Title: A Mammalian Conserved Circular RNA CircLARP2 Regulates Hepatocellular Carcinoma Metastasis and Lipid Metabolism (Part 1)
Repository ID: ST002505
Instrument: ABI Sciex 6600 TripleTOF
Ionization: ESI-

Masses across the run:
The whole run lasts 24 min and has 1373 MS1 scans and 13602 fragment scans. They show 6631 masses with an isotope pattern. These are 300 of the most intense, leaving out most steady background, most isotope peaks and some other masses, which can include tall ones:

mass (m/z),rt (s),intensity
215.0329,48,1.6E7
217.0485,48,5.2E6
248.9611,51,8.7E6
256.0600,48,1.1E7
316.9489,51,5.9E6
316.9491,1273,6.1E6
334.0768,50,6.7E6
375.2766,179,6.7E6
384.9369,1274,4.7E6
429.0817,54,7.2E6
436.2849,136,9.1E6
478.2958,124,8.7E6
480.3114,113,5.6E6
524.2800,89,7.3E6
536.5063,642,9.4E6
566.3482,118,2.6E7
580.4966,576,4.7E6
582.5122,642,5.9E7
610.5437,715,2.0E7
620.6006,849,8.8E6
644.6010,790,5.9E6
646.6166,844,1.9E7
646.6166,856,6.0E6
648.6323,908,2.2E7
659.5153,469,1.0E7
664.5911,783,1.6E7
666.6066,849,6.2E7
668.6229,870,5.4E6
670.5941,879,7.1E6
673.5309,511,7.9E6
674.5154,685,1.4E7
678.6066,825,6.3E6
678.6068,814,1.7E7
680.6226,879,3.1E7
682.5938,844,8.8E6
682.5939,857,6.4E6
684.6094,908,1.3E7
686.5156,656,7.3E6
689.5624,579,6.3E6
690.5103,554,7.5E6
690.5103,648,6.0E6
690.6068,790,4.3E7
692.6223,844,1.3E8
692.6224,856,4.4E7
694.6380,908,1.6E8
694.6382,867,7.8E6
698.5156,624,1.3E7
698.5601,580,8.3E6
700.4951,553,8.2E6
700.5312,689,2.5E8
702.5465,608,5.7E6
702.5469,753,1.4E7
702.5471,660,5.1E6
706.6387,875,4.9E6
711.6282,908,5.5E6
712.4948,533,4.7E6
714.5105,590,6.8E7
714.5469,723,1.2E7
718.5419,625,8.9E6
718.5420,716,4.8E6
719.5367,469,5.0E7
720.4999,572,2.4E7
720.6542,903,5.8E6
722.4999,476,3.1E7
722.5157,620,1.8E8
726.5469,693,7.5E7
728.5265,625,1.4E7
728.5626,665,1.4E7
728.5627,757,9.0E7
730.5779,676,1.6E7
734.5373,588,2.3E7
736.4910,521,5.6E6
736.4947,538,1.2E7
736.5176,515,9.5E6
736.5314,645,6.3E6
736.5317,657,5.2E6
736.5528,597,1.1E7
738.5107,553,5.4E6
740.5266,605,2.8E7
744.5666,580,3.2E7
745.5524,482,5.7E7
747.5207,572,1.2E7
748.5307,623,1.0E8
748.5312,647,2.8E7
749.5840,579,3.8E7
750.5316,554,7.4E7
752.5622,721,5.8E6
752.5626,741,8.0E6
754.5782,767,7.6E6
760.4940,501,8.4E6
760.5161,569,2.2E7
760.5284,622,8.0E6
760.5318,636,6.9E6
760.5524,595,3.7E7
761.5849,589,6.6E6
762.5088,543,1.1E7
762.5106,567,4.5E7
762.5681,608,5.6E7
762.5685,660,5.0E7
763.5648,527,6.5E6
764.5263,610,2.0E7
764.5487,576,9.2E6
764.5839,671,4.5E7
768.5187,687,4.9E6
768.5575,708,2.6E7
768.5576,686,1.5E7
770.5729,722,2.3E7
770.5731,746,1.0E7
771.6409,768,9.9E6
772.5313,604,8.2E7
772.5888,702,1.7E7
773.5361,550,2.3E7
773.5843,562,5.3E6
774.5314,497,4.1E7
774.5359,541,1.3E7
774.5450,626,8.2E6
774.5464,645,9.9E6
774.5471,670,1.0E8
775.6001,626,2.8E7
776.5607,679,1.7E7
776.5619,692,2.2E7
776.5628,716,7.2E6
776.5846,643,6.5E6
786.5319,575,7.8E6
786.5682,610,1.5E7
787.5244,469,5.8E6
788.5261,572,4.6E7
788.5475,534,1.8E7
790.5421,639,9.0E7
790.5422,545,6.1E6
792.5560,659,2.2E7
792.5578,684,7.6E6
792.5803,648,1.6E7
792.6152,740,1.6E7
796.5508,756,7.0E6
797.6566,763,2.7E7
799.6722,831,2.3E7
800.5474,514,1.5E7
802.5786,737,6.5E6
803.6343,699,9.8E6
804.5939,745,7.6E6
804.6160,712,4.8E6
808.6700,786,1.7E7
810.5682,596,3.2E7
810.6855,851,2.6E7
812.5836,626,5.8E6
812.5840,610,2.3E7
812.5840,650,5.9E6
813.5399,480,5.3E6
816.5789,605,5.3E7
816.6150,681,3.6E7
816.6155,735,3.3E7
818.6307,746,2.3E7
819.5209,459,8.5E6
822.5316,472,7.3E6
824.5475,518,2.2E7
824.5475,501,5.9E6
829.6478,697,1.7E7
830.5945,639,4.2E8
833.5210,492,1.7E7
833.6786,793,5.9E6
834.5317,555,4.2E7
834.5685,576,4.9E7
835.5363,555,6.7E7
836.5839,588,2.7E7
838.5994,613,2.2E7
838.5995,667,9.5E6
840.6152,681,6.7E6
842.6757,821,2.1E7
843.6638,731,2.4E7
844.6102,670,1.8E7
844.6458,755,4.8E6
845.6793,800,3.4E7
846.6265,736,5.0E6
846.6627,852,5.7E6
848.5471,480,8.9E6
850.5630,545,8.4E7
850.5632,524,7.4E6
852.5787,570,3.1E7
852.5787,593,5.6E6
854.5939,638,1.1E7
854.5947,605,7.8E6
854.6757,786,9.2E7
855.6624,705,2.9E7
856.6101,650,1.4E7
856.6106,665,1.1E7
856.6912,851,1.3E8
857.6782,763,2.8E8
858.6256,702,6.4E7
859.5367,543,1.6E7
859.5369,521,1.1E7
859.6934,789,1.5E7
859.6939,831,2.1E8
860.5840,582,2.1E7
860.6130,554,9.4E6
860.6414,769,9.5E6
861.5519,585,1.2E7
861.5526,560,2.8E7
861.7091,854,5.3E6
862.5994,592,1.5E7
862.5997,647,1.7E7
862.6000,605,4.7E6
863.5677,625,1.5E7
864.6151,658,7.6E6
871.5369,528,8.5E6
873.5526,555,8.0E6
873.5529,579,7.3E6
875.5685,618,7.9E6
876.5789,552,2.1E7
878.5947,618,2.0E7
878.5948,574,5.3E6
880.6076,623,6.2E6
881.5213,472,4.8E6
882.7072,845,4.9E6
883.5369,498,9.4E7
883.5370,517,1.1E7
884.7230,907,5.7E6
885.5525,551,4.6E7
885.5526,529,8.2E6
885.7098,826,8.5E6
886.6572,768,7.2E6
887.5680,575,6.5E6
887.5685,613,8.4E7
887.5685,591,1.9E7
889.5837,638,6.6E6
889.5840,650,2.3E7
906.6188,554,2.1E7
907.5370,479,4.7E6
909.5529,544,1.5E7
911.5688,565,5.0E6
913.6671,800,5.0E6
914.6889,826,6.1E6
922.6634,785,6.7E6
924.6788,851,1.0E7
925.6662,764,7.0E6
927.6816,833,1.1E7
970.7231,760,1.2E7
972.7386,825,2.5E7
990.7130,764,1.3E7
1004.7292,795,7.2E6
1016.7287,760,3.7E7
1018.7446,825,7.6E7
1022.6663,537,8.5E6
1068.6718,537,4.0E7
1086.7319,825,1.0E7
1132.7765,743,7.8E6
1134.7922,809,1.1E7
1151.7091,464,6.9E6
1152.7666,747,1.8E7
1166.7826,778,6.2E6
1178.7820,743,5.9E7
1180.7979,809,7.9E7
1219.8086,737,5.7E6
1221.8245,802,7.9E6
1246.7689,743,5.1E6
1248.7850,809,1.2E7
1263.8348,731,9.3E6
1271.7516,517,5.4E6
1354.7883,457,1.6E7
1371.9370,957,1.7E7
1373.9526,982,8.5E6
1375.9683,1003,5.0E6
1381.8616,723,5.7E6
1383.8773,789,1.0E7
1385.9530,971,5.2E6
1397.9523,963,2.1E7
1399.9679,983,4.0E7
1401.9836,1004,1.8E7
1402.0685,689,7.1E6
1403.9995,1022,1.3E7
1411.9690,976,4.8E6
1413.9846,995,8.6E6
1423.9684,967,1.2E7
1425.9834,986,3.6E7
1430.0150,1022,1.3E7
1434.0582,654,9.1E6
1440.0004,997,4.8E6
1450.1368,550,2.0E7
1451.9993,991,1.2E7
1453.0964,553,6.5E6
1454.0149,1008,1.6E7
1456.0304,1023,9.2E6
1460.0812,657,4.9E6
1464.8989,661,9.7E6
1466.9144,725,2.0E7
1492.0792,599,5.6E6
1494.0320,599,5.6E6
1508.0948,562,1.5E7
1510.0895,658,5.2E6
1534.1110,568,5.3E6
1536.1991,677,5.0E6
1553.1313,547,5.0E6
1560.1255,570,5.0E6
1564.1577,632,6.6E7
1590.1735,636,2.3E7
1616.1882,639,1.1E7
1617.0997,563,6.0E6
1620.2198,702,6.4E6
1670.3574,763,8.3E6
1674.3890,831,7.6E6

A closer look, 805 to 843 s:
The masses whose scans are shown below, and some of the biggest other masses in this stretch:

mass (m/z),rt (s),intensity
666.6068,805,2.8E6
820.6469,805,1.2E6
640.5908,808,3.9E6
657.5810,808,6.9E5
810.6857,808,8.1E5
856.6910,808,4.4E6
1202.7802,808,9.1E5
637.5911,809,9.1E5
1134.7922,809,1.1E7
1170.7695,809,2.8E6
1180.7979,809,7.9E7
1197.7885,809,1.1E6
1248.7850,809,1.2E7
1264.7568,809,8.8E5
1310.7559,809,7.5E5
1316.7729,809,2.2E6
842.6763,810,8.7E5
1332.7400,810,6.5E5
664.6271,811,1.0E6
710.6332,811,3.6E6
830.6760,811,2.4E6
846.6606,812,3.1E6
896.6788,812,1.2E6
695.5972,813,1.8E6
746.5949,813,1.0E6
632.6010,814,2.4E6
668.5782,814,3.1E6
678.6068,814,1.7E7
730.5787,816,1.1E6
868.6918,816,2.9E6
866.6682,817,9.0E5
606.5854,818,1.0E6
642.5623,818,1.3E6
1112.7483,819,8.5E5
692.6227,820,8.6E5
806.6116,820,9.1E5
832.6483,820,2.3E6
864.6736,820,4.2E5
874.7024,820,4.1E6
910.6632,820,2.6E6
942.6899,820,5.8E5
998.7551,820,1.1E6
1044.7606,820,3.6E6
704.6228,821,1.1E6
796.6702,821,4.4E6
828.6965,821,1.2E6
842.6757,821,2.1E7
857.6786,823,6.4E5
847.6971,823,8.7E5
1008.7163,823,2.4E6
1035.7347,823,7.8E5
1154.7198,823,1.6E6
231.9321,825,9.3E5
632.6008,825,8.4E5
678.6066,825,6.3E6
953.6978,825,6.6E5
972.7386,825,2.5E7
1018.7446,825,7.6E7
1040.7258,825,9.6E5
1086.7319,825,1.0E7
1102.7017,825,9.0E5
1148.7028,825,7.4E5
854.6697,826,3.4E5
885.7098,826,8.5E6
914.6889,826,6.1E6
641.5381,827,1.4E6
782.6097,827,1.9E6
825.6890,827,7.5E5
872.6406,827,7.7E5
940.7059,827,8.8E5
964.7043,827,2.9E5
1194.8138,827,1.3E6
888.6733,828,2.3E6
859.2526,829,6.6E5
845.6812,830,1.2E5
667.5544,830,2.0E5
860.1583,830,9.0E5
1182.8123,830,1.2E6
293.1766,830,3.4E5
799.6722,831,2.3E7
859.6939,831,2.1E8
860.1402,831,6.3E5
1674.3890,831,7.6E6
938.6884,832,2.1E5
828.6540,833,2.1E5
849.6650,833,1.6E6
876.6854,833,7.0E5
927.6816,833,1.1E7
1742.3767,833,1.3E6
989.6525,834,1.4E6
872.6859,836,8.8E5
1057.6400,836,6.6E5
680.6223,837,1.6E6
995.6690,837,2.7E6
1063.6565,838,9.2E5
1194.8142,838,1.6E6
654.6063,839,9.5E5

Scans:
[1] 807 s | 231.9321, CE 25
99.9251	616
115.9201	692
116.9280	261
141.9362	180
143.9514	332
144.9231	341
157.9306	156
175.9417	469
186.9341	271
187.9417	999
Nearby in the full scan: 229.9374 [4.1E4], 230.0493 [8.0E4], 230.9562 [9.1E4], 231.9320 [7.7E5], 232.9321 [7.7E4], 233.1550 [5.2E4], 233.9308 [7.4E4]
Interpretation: Likely inorganic or metal-containing ion. (p = 0.80)

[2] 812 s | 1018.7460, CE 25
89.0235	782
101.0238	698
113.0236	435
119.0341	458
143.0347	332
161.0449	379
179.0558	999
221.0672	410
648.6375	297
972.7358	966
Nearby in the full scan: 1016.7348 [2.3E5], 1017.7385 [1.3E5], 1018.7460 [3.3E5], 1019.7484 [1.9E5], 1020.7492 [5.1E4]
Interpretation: Composition C55H104NO15-; not identified further. (p = 0.99).
Annotated peaks: 101.0238 C4H5O3-; 143.0347 C6H7O4-; 179.0558 C6H11O6-; 221.0672 C8H13O7-; 972.7358 C54H102NO13- loss of CH2O2

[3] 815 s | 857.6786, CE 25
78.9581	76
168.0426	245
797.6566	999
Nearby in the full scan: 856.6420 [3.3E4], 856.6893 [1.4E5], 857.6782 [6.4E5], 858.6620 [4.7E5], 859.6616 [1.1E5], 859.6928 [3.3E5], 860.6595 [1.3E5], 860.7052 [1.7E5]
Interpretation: Lipid: SM 42:2;O2 (C47H93N2O6P, [M+HCOO]-).
Annotated peaks: 168.0426 C4H11NO4P-; 797.6566 C46H90N2O6P- loss of C2H4O2

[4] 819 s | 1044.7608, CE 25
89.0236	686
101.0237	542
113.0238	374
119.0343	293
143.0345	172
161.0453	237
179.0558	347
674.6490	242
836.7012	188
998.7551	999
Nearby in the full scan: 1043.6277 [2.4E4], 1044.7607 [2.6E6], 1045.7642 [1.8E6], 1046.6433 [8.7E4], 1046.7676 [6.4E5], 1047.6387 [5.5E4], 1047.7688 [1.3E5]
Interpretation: Composition C57H106NO15-; not identified further. (p = 0.97). Class: Sphingolipids.
Annotated peaks: 113.0238 C5H5O3-; 143.0345 C6H7O4-; 161.0453 C6H9O5-; 179.0558 C6H11O6-; 674.6490 C44H84NO3-; 836.7012 C50H94NO8-; 998.7551 C56H104NO13- loss of CH2O2

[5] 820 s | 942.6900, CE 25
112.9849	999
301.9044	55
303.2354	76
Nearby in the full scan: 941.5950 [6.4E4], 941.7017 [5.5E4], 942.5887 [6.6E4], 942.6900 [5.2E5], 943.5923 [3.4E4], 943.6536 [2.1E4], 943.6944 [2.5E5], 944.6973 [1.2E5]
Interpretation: Composition C50H95F3NO11-; not identified further. This ion alone may not settle the call. (p = 0.90).
Annotated peaks: 112.9849 C2F3O2-; 303.2354 C17H32FO3-

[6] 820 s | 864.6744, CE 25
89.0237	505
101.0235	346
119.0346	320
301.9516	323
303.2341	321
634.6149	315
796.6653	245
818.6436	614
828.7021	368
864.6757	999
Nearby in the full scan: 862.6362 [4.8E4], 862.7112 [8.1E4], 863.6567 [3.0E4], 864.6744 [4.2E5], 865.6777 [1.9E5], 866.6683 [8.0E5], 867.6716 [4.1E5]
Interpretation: Likely the lipid HexCer 42:0;O3 (C48H95NO9, [M+Cl]-). This ion alone may not settle the call. (p = 0.74).
Annotated peaks: 89.0237 C3H5O3-; 119.0346 C4H7O4-; 303.2341 C20H31O2-; 634.6149 C41H80NO3-; 864.6757 precursor

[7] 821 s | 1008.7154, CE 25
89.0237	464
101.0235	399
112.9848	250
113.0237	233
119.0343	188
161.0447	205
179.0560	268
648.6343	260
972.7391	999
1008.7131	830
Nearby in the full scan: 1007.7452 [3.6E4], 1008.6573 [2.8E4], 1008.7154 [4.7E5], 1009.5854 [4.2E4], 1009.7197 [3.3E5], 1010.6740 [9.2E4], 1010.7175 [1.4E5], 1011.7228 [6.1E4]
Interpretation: Appears at about the same time as scan 2, and together they fit one molecule, C54H103NO13, as [M+HCOO]- there and [M+Cl]- here. The ion is then C54H103ClNO13-.
Annotated peaks: 89.0237 C3H5O3-; 179.0560 C6H11O6-; 972.7391 C54H102NO13- loss of HCl; 1008.7131 precursor

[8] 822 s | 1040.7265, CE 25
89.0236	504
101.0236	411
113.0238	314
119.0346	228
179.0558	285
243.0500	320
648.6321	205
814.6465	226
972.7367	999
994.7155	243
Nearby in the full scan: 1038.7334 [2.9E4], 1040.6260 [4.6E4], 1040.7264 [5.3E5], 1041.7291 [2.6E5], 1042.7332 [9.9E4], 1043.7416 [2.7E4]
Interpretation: Elutes with scan 7, and the two masses fit one molecule, C54H103NO13, as [M+Cl]- there and [M-H+HCOONa]- here. So this ion is probably C55H103NNaO15-.
Annotated peaks: 113.0238 C5H5O3-; 119.0346 C4H7O4-; 179.0558 C6H11O6-; 243.0500 C8H12NaO7-; 648.6321 C42H82NO3-

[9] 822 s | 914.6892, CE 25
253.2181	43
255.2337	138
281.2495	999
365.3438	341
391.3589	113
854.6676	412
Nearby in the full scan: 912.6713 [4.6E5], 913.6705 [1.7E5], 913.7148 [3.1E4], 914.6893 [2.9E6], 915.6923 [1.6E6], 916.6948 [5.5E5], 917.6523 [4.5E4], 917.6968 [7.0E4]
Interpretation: Fragments are those of a phosphatidylcholine. Mass fits PC 18:1_24:1, C50H96NO8P, as [M+HCOO]-. Chain lengths come from the fragments; sn-positions and double-bond positions are open.
Annotated peaks: 253.2181 C16H29O2-; 255.2337 C16H31O2-; 281.2495 C18H33O2-; 365.3438 C24H45O2-; 391.3589 C26H47O2-; 854.6676 C49H93NO8P- loss of C2H4O2

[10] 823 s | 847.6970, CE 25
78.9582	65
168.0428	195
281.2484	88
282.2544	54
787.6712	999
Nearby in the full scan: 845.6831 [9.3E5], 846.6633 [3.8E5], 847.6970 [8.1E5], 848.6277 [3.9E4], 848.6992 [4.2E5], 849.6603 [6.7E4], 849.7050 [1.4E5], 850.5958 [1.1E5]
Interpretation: Lipid: SM 41:0;O2 (C46H95N2O6P, [M+HCOO]-).
Annotated peaks: 168.0428 C4H11NO4P-; 281.2484 C18H33O2-; 787.6712 C45H92N2O6P- loss of C2H4O2

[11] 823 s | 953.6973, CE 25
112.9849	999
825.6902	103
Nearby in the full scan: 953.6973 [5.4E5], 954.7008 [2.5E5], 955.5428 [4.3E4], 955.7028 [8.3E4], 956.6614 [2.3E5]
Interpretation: Tentative composition C51H99N2NaO10P-. This ion alone may not settle the call.

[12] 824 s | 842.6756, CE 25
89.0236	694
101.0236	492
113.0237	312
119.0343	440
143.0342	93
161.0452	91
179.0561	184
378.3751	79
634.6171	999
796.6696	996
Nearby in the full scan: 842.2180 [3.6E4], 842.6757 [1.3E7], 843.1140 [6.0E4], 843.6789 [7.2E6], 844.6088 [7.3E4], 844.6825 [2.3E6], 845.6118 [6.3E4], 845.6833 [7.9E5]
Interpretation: Composition C48H92NO10-; not identified further. (p = 0.99).
Annotated peaks: 161.0452 C6H9O5-; 179.0561 C6H11O6-; 378.3751 C25H48NO-; 634.6171 C41H80NO3-; 796.6696 C47H90NO8- loss of CH2O2

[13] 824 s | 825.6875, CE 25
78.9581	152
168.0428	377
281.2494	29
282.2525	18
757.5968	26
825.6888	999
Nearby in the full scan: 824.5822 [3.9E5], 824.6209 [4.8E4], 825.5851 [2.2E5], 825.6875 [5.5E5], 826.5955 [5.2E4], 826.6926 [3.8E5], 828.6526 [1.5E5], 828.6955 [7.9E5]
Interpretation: Appears at about the same time as scan 11, whose fragments include this mass, so it may be a piece broken off in the ion source. Going by this scan only: C48H94N2O6P-; most likely C48H95N2O6P as [M-H]-. No structure assigned. (p = 0.93).
Annotated peaks: 168.0428 C4H11NO4P-; 281.2494 C18H33O2-; 825.6888 precursor

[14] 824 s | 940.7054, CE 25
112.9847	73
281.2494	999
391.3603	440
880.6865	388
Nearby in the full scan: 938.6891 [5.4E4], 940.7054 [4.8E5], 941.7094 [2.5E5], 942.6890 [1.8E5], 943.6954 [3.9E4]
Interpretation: Lipid: PC 18:1_26:2 (C52H98NO8P, [M+HCOO]-).
Annotated peaks: 281.2494 C18H33O2-; 391.3603 C26H47O2-

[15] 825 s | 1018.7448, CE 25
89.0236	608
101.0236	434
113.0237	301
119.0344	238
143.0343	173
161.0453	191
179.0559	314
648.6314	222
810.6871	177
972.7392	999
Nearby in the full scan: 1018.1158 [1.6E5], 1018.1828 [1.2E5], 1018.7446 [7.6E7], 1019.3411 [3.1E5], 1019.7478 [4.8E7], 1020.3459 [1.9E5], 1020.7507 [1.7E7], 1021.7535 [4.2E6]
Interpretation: Comes out with scan 7, and the two masses fit one molecule, C54H103NO13, as [M+Cl]- there and [M+HCOO]- here. That would make the ion C55H104NO15-.
Annotated peaks: 119.0344 C4H7O4-; 161.0453 C6H9O5-; 179.0559 C6H11O6-; 648.6314 C42H82NO3-; 810.6871 C48H92NO8-; 972.7392 C54H102NO13- loss of CH2O2

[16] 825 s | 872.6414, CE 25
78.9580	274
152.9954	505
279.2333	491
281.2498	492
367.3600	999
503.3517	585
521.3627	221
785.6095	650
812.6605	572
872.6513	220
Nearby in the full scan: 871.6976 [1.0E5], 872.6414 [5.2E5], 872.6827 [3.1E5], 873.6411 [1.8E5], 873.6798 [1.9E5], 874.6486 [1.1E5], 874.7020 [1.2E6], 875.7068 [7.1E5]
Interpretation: Lipid: PS 18:1_24:0 (C48H92NO10P, [M-H]-).
Annotated peaks: 152.9954 C3H6O5P-; 279.2333 C18H31O2-; 281.2498 C18H33O2-; 367.3600 C24H47O2-; 503.3517 C27H52O6P-; 521.3627 C27H54O7P-; 785.6095 C45H86O8P- loss of C3H5NO2; 872.6513 precursor

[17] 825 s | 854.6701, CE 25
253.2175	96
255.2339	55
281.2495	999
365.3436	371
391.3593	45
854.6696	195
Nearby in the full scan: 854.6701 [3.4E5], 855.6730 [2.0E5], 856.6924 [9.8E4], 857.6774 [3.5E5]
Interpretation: Appears at about the same time as scan 9, whose fragments include this mass, so it may be a piece broken off in the ion source. From this scan alone: Composition C49H93NO8P-; not identified further. (p = 0.99).
Annotated peaks: 253.2175 C16H29O2-; 255.2339 C16H31O2-; 281.2495 C18H33O2-; 365.3436 C24H45O2-; 391.3593 C26H47O2-; 854.6696 precursor

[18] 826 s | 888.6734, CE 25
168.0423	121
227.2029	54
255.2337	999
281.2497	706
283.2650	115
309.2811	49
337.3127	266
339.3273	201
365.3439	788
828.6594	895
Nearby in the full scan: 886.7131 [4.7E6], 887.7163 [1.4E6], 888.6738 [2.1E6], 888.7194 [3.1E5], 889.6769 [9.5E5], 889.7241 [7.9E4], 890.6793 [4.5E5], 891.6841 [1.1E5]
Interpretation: Composition C49H95NO10P-; not identified further. (p = 0.99). Class: Glycerophospholipids.
Annotated peaks: 168.0423 C8H8O4-•; 227.2029 C14H27O2-; 255.2337 C16H31O2-; 281.2497 C18H33O2-; 283.2650 C18H35O2-; 309.2811 C20H37O2-; 337.3127 C22H41O2-; 339.3273 C22H43O2-; 365.3439 C24H45O2-

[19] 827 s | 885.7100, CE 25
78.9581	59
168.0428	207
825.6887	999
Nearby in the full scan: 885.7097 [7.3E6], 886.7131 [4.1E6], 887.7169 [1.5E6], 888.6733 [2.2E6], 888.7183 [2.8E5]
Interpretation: [M+HCOO]- of SM 44:2;O2, C49H97N2O6P. (p = 1.00).
Annotated peaks: 168.0428 C4H11NO4P-; 825.6887 C48H94N2O6P- loss of C2H4O2

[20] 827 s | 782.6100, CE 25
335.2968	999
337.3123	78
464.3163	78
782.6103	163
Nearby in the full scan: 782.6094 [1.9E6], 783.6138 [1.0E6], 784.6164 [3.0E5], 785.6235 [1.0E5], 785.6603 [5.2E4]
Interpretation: C45H85NO7P-; most likely C45H86NO7P as [M-H]-. No structure assigned. (p = 0.99). Class: Glycerophospholipids.
Annotated peaks: 335.2968 C22H39O2-; 337.3123 C22H41O2-; 464.3163 C23H47NO6P-; 782.6103 precursor

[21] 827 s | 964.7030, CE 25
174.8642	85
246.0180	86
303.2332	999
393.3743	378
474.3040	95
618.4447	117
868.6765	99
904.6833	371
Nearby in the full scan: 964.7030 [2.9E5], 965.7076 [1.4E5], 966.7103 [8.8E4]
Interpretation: phosphatidylcholine; PC 20:4_26:1; C54H98NO8P; [M+HCOO]-.
Annotated peaks: 246.0180 C8H9NO6P-; 303.2332 C20H31O2-; 393.3743 C26H49O2-; 474.3040 C31H40NO3-; 618.4447 C37H63O5P-•; 904.6833 C53H95NO8P- loss of C2H4O2

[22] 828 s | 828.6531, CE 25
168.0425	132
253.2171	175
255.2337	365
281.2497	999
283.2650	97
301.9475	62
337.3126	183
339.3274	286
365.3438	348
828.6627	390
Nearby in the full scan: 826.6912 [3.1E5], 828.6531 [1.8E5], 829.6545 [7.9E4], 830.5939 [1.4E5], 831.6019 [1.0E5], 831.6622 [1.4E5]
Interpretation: Tentative composition C47H91NO8P-. (p = 0.73).
Annotated peaks: 168.0425 C8H8O4-•; 253.2171 C16H29O2-; 255.2337 C16H31O2-; 281.2497 C18H33O2-; 283.2650 C18H35O2-; 337.3126 C22H41O2-; 339.3274 C22H43O2-; 365.3438 C24H45O2-

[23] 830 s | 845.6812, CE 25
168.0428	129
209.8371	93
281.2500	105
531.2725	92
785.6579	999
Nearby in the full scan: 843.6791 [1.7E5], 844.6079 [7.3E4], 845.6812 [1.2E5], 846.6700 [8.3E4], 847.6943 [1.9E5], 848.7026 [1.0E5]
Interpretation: Lipid: SM 41:1;O2 (C46H93N2O6P, [M+HCOO]-).
Annotated peaks: 168.0428 C4H11NO4P-; 281.2500 C18H33O2-; 785.6579 C45H90N2O6P- loss of C2H4O2

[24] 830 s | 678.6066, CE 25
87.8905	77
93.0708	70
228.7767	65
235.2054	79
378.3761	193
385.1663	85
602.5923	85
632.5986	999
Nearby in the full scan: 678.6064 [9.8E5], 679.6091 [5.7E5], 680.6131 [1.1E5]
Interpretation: Composition C42H80NO5-; not identified further. (p = 1.00).
Annotated peaks: 93.0708 C7H9-; 378.3761 C25H48NO-; 632.5986 C41H78NO3- loss of CH2O2

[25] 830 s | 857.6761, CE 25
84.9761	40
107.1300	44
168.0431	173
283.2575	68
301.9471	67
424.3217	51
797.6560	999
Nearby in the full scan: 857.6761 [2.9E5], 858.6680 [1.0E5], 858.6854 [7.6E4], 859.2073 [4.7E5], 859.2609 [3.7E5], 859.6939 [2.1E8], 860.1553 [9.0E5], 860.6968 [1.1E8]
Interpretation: Level 3: SM 42:2;O2 | C47H93N2O6P | [M+HCOO]-. Only the total of carbons and double bonds is known.
Annotated peaks: 168.0431 C4H11NO4P-; 424.3217 C21H47NO5P-; 797.6560 C46H90N2O6P- loss of C2H4O2

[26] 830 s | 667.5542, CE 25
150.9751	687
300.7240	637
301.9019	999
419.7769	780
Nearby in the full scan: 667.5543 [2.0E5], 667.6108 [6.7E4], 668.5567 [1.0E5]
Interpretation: Likely inorganic or metal-containing ion. (p = 0.65)

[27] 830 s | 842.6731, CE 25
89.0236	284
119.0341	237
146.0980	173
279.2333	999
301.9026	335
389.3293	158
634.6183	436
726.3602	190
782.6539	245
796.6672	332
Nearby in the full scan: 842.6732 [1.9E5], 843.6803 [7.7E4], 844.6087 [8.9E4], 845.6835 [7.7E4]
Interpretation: Composition C48H92NO10-; not identified further. (p = 0.92).
Annotated peaks: 146.0980 C10H12N-; 279.2333 C18H31O2-; 389.3293 C22H45O5-; 782.6539 C46H88NO8- loss of C2H4O2; 796.6672 C47H90NO8- loss of CH2O2

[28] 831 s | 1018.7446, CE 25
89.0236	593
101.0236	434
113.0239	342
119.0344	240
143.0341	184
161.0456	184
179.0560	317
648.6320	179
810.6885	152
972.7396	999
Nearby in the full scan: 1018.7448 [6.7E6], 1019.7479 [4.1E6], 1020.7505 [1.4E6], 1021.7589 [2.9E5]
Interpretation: Comes out with scan 7, and together they fit one molecule, C54H103NO13, as [M+Cl]- there and [M+HCOO]- here. The ion is then C55H104NO15-.
Annotated peaks: 113.0239 C5H5O3-; 119.0344 C4H7O4-; 161.0456 C6H9O5-; 179.0560 C6H11O6-; 648.6320 C42H82NO3-; 972.7396 C54H102NO13- loss of CH2O2

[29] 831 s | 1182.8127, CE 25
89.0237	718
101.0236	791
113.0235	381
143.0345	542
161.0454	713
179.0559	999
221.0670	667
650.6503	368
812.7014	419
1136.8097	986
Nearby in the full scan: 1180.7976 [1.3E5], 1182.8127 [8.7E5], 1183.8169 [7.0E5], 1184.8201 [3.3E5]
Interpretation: Composition C61H116NO20-; not identified further. (p = 0.93). Class: Sphingolipids.
Annotated peaks: 89.0237 C3H5O3-; 143.0345 C6H7O4-; 161.0454 C6H9O5-; 179.0559 C6H11O6-; 221.0670 C8H13O7-; 812.7014 C48H94NO8-; 1136.8097 C60H114NO18- loss of CH2O2

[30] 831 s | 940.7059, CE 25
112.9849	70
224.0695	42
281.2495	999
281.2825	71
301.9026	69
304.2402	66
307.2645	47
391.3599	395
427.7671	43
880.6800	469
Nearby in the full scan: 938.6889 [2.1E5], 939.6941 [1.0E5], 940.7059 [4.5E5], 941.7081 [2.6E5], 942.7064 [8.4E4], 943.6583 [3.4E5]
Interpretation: Lipid: PC 18:1_26:2 (C52H98NO8P, [M+HCOO]-). Chain lengths come from the fragments; sn-positions and double-bond positions are open.
Annotated peaks: 224.0695 C7H15NO5P-; 281.2495 C18H33O2-; 307.2645 C20H35O2-; 391.3599 C26H47O2-; 880.6800 C51H95NO8P- loss of C2H4O2

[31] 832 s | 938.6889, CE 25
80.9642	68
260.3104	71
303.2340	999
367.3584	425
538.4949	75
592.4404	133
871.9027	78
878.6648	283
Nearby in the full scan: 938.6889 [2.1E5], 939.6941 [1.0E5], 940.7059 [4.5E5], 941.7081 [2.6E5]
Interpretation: PC 20:4_24:0, C52H96NO8P, [M+HCOO]-; phosphatidylcholine by its class-specific fragments. Chain lengths come from the fragments; sn-positions and double-bond positions are open.
Annotated peaks: 303.2340 C20H31O2-; 367.3584 C24H47O2-; 878.6648 C51H93NO8P- loss of C2H4O2

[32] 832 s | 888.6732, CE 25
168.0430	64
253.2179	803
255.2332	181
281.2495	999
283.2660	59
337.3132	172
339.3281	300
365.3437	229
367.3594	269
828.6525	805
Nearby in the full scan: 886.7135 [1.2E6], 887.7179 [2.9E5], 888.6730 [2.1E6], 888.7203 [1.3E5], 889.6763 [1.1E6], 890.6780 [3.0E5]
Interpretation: Fragments are those of a phosphatidylcholine. Mass fits PC 40:1, C48H94NO8P, as [M+HCOO]-.
Annotated peaks: 168.0430 C4H11NO4P-; 253.2179 C16H29O2-; 255.2332 C16H31O2-; 281.2495 C18H33O2-; 283.2660 C18H35O2-; 339.3281 C22H43O2-; 365.3437 C24H45O2-; 367.3594 C24H47O2-; 828.6525 C47H91NO8P- loss of C2H4O2

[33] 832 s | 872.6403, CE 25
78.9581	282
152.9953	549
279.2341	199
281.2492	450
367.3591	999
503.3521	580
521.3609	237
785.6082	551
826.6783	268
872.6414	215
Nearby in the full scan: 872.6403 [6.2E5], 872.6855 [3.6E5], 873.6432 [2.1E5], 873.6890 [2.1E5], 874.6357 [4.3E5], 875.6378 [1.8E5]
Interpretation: The fragments point to phosphatidylserine: PS 18:1_24:0, C48H92NO10P, [M-H]-.
Annotated peaks: 152.9953 C3H6O5P-; 279.2341 C18H31O2-; 281.2492 C18H33O2-; 367.3591 C24H47O2-; 503.3521 C27H52O6P-; 785.6082 C45H86O8P- loss of C3H5NO2; 872.6414 precursor

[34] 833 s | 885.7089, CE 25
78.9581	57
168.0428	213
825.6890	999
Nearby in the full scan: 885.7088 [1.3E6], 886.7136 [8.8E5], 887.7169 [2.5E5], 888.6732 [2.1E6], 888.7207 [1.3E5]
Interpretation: [M+HCOO]- of SM 44:2;O2, C49H97N2O6P (rule-based lipid annotation).
Annotated peaks: 168.0428 C4H11NO4P-; 825.6890 C48H94N2O6P- loss of C2H4O2

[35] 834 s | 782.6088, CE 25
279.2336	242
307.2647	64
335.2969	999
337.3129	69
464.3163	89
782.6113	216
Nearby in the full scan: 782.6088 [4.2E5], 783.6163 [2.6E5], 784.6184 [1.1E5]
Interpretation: C45H85NO7P-; most likely C45H86NO7P as [M-H]-. No structure assigned. (p = 0.98). Class: Glycerophospholipids.
Annotated peaks: 279.2336 C18H31O2-; 307.2647 C20H35O2-; 335.2969 C22H39O2-; 337.3129 C22H41O2-; 464.3163 C23H47NO6P-; 782.6113 precursor

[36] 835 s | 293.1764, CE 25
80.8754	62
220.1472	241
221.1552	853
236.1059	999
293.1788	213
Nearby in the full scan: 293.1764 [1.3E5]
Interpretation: C17H25O4-; most likely C17H26O4 as [M-H]-. No structure assigned. (p = 0.99).
Chance of each structure for C17H26O4 [M-H]-: CC(C)(C)C1=CC(O)(CCC(=O)O)C=C(C(C)(C)C)C1=O: 18%; CCOC(=O)C1=CC(O)(C(C)(C)C)C(=O)C(C(C)(C)C)=C1: 4%; (3,5-ditert-butyl-4-hydroxyphenyl) 3-hydroxypropanoate, CC(C)(C)c1cc(OC(=O)CCO)cc(C(C)(C)C)c1O: 4%; other: 74%
Annotated peaks: 220.1472 C14H20O2-•; 221.1552 C14H21O2- loss of C3H4O2; 236.1059 C13H16O4-•; 293.1788 precursor

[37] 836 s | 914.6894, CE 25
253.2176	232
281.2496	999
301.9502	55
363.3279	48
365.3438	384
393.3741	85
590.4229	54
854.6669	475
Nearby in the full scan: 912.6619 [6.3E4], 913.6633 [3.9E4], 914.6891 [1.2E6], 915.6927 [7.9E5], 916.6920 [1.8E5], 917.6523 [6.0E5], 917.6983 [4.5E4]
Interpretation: Level 3: PC 18:1_24:1 | C50H96NO8P | [M+HCOO]-. Chain lengths come from the fragments; sn-positions and double-bond positions are open.
Annotated peaks: 253.2176 C16H29O2-; 281.2496 C18H33O2-; 363.3279 C24H43O2-; 365.3438 C24H45O2-; 393.3741 C26H49O2-; 854.6669 C49H93NO8P- loss of C2H4O2

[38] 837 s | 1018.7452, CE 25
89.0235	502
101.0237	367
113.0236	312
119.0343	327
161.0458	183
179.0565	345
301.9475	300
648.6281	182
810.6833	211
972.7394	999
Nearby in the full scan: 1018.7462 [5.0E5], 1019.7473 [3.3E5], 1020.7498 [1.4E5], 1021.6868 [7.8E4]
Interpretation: This mass peaks at the same time as that of scan 7, and together they fit one molecule, C54H103NO13, as [M+Cl]- there and [M+HCOO]- here. So this ion is probably C55H104NO15-.
Annotated peaks: 101.0237 C4H5O3-; 119.0343 C4H7O4-; 161.0458 C6H9O5-; 179.0565 C6H11O6-; 810.6833 C48H92NO8-; 972.7394 C54H102NO13- loss of CH2O2

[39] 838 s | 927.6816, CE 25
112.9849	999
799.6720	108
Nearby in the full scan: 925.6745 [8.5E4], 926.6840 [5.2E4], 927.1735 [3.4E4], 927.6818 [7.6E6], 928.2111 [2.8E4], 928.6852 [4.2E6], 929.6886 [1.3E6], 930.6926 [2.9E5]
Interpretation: Composition C49H97N2NaO10P-; not identified further. This ion alone may not settle the call.

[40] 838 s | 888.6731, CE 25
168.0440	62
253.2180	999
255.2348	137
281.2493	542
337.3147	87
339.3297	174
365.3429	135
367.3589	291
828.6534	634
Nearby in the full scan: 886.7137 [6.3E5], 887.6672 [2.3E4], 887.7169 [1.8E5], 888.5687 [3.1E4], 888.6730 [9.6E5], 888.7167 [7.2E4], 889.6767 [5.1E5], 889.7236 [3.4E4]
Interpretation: phosphatidylcholine; PC 40:1; C48H94NO8P; [M+HCOO]-.
Annotated peaks: 168.0440 C4H11NO4P-; 253.2180 C16H29O2-; 281.2493 C18H33O2-; 365.3429 C24H45O2-; 367.3589 C24H47O2-; 828.6534 C47H91NO8P- loss of C2H4O2

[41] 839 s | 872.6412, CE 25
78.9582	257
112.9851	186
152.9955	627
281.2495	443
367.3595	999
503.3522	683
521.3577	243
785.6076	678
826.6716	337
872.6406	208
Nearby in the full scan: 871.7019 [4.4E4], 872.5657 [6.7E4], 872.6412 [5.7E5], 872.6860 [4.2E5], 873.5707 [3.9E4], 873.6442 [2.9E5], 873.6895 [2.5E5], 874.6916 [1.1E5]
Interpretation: The fragments point to phosphatidylserine: PS 18:1_24:0, C48H92NO10P, [M-H]-.
Annotated peaks: 152.9955 C3H6O5P-; 281.2495 C18H33O2-; 367.3595 C24H47O2-; 503.3522 C27H52O6P-; 785.6076 C45H86O8P- loss of C3H5NO2; 872.6406 precursor

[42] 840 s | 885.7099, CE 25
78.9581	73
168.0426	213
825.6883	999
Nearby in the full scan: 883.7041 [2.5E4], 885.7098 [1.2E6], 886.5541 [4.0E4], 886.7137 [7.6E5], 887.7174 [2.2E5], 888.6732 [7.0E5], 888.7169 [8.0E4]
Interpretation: [M+HCOO]- of SM 44:2;O2, C49H97N2O6P. (p = 1.00).
Annotated peaks: 168.0426 C4H11NO4P-; 825.6883 C48H94N2O6P- loss of C2H4O2

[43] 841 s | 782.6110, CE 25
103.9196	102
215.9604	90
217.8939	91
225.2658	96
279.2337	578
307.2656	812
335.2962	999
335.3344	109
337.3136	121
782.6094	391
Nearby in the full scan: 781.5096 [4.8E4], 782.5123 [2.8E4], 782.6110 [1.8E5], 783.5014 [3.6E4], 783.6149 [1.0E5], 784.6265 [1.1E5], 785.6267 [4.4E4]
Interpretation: C45H85NO7P-; most likely C45H86NO7P as [M-H]-. No structure assigned. (p = 0.94). Class: Glycerophospholipids.
Annotated peaks: 279.2337 C18H31O2-; 307.2656 C20H35O2-; 335.2962 C22H39O2-; 782.6094 precursor

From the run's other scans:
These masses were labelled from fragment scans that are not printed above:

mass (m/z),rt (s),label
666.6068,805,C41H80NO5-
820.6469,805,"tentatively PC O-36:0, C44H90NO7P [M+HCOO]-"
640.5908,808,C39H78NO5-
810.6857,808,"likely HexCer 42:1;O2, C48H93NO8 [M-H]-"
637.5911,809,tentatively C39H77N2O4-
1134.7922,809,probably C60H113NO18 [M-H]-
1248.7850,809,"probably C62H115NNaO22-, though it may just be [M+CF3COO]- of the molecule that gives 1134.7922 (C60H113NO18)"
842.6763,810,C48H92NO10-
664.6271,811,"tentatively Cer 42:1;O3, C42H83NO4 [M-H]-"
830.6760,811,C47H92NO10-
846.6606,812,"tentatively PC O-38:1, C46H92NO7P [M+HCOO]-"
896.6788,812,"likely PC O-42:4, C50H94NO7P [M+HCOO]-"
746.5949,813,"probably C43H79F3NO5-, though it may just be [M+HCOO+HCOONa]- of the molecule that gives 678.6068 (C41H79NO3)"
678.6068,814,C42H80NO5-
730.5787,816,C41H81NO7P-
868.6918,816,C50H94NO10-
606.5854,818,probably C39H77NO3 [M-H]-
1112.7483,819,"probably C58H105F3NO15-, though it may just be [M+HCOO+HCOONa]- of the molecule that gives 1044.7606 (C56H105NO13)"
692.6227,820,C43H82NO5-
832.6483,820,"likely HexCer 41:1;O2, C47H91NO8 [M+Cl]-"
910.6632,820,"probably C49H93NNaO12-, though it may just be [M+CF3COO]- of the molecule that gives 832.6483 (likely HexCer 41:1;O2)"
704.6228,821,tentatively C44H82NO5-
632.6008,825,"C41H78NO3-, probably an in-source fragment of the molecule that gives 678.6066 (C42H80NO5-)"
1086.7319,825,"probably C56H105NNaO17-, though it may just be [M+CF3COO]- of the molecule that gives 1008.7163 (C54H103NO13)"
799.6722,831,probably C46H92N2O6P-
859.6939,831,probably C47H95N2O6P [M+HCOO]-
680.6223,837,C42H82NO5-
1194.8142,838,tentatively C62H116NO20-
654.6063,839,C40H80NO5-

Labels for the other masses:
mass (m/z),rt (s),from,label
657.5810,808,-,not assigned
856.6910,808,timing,probably [M+HCOO]- of the molecule that gives 810.6857 (likely HexCer 42:1;O2)
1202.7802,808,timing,probably [M-H+HCOONa]- of the molecule that gives 1134.7922 (C60H113NO18)
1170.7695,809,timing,probably [M+Cl]- of the molecule that gives 1134.7922 (C60H113NO18)
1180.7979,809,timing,probably [M+HCOO]- of the molecule that gives 1134.7922 (C60H113NO18)
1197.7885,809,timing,probably [M+NO3]- of the molecule that gives 1134.7922 (C60H113NO18)
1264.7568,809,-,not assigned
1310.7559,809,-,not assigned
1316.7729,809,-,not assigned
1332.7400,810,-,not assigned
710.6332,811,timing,probably [M+HCOO]- of the molecule that gives 664.6271 (tentatively Cer 42:1;O3)
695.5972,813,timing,probably [M+NO3]- of the molecule that gives 678.6068 (C41H79NO3)
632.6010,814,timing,probably [M-H]- of the molecule that gives 678.6068 (C41H79NO3)
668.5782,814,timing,probably [M+Cl]- of the molecule that gives 678.6068 (C41H79NO3)
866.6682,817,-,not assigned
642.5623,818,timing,probably [M+Cl]- of the molecule that gives 606.5854 (C39H77NO3)
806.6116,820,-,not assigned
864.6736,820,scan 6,"likely HexCer 42:0;O3, C48H95NO9 [M+Cl]-"
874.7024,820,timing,probably [M+HCOO]- of the molecule that gives 864.6736 (likely HexCer 42:0;O3)
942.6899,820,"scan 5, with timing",probably [M+CF3COO]- of the molecule that gives 864.6736 (likely HexCer 42:0;O3)
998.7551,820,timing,probably [M-H]- of the molecule that gives 1044.7606 (C56H105NO13)
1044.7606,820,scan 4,"C57H106NO15-, which with 998.7551 fits [M+HCOO]- of C56H105NO13"
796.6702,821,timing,probably [M-H]- of the molecule that gives 832.6483 (likely HexCer 41:1;O2)
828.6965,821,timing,probably [M-H]- of the molecule that gives 864.6736 (likely HexCer 42:0;O3)
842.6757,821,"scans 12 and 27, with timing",probably [M+HCOO]- of the molecule that gives 832.6483 (likely HexCer 41:1;O2)
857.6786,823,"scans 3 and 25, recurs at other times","SM 42:2;O2, C47H93N2O6P [M+HCOO]- (perhaps background, or a peak's tail)"
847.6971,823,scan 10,"SM 41:0;O2, C46H95N2O6P [M+HCOO]-"
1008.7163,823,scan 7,probably C54H103NO13 [M+Cl]-
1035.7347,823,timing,probably [M+NO3]- of the molecule that gives 1008.7163 (C54H103NO13)
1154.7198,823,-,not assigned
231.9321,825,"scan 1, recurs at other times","probably an inorganic or metal-containing ion (perhaps background, or a peak's tail)"
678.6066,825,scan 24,C42H80NO5-
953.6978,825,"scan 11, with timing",probably [M+HCOO+HCOONa]- of the molecule that gives 885.7098 (SM 44:2;O2)
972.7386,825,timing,probably [M-H]- of the molecule that gives 1008.7163 (C54H103NO13)
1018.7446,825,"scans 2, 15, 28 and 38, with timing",probably [M+HCOO]- of the molecule that gives 1008.7163 (C54H103NO13)
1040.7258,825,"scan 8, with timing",probably [M-H+HCOONa]- of the molecule that gives 1008.7163 (C54H103NO13)
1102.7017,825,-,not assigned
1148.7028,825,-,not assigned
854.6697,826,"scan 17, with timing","C49H93NO8P-, probably an in-source fragment of the molecule that gives 914.6889 (PC 18:1_24:1)"
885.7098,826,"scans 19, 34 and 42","SM 44:2;O2, C49H97N2O6P [M+HCOO]-"
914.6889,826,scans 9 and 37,"PC 18:1_24:1, C50H96NO8P [M+HCOO]-"
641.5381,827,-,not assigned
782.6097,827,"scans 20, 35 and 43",probably C45H86NO7P [M-H]-
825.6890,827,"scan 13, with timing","C48H94N2O6P-, probably an in-source fragment of the molecule that gives 885.7098 (SM 44:2;O2)"
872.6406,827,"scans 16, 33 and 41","PS 18:1_24:0, C48H92NO10P [M-H]-"
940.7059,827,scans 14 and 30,"PC 18:1_26:2, C52H98NO8P [M+HCOO]-"
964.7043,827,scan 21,"PC 20:4_26:1, C54H98NO8P [M+HCOO]-"
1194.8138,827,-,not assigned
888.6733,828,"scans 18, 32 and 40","PC 40:1, C48H94NO8P [M+HCOO]-"
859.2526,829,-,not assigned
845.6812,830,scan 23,"SM 41:1;O2, C46H93N2O6P [M+HCOO]-"
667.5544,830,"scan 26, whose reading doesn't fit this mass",not assigned
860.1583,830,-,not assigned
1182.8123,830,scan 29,C61H116NO20-
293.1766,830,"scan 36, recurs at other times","probably C17H26O4 [M-H]- (perhaps background, or a peak's tail)"
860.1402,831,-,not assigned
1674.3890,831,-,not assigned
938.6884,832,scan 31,"PC 20:4_24:0, C52H96NO8P [M+HCOO]-"
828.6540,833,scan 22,tentatively C47H91NO8P-
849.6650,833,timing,probably [M+Cl]- of the molecule that gives 859.6939 (C47H95N2O6P)
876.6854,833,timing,probably [M+NO3]- of the molecule that gives 859.6939 (C47H95N2O6P)
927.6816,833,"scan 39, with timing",probably [M+HCOO+HCOONa]- of the molecule that gives 859.6939 (C47H95N2O6P)
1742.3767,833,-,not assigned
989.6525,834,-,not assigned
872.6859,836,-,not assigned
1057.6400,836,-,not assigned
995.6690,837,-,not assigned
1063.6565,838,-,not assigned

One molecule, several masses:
- At 808 s, 2 masses probably come from one molecule, likely HexCer 42:1;O2 (C48H93NO8): 810.6857 [M-H]- and 856.6910 [M+HCOO]-.
- At 809 s, 5 masses probably come from one molecule, C60H113NO18: 1134.7922 [M-H]-, 1180.7979 [M+HCOO]-, 1170.7695 [M+Cl]-, 1197.7885 [M+NO3]- and 1202.7802 [M-H+HCOONa]-.
- At 811 s, 2 masses probably come from one molecule, tentatively Cer 42:1;O3 (C42H83NO4): 664.6271 [M-H]- and 710.6332 [M+HCOO]-.
- At 814 s, 4 masses probably come from one molecule, C41H79NO3: 678.6068 [M+HCOO]-, 632.6010 [M-H]-, 668.5782 [M+Cl]- and 695.5972 [M+NO3]-.
- At 818 s, 2 masses probably come from one molecule, C39H77NO3: 606.5854 [M-H]- and 642.5623 [M+Cl]-.
- At 820 s, 4 masses probably come from one molecule, likely HexCer 42:0;O3 (C48H95NO9): 864.6736 [M+Cl]-, 828.6965 [M-H]-, 874.7024 [M+HCOO]- and 942.6899 [M+CF3COO]-.
- At 820 s, 3 masses probably come from one molecule, likely HexCer 41:1;O2 (C47H91NO8): 832.6483 [M+Cl]-, 796.6702 [M-H]- and 842.6757 [M+HCOO]-.
- At 820 s, 2 masses probably come from one molecule, C56H105NO13: 1044.7606 [M+HCOO]- and 998.7551 [M-H]-.
- At 823 s, 5 masses probably come from one molecule, C54H103NO13: 1008.7163 [M+Cl]-, 972.7386 [M-H]-, 1018.7446 [M+HCOO]-, 1035.7347 [M+NO3]- and 1040.7258 [M-H+HCOONa]-.
- At 826 s, 3 masses probably come from one molecule, SM 44:2;O2 (C49H97N2O6P): 885.7098 [M+HCOO]-, 953.6978 [M+HCOO+HCOONa]- and 825.6890 fragment.
- At 826 s, 2 masses probably come from one molecule, PC 18:1_24:1 (C50H96NO8P): 914.6889 [M+HCOO]- and 854.6697 fragment.
- At 831 s, 4 masses probably come from one molecule, C47H95N2O6P: 859.6939 [M+HCOO]-, 849.6650 [M+Cl]-, 876.6854 [M+NO3]- and 927.6816 [M+HCOO+HCOONa]-.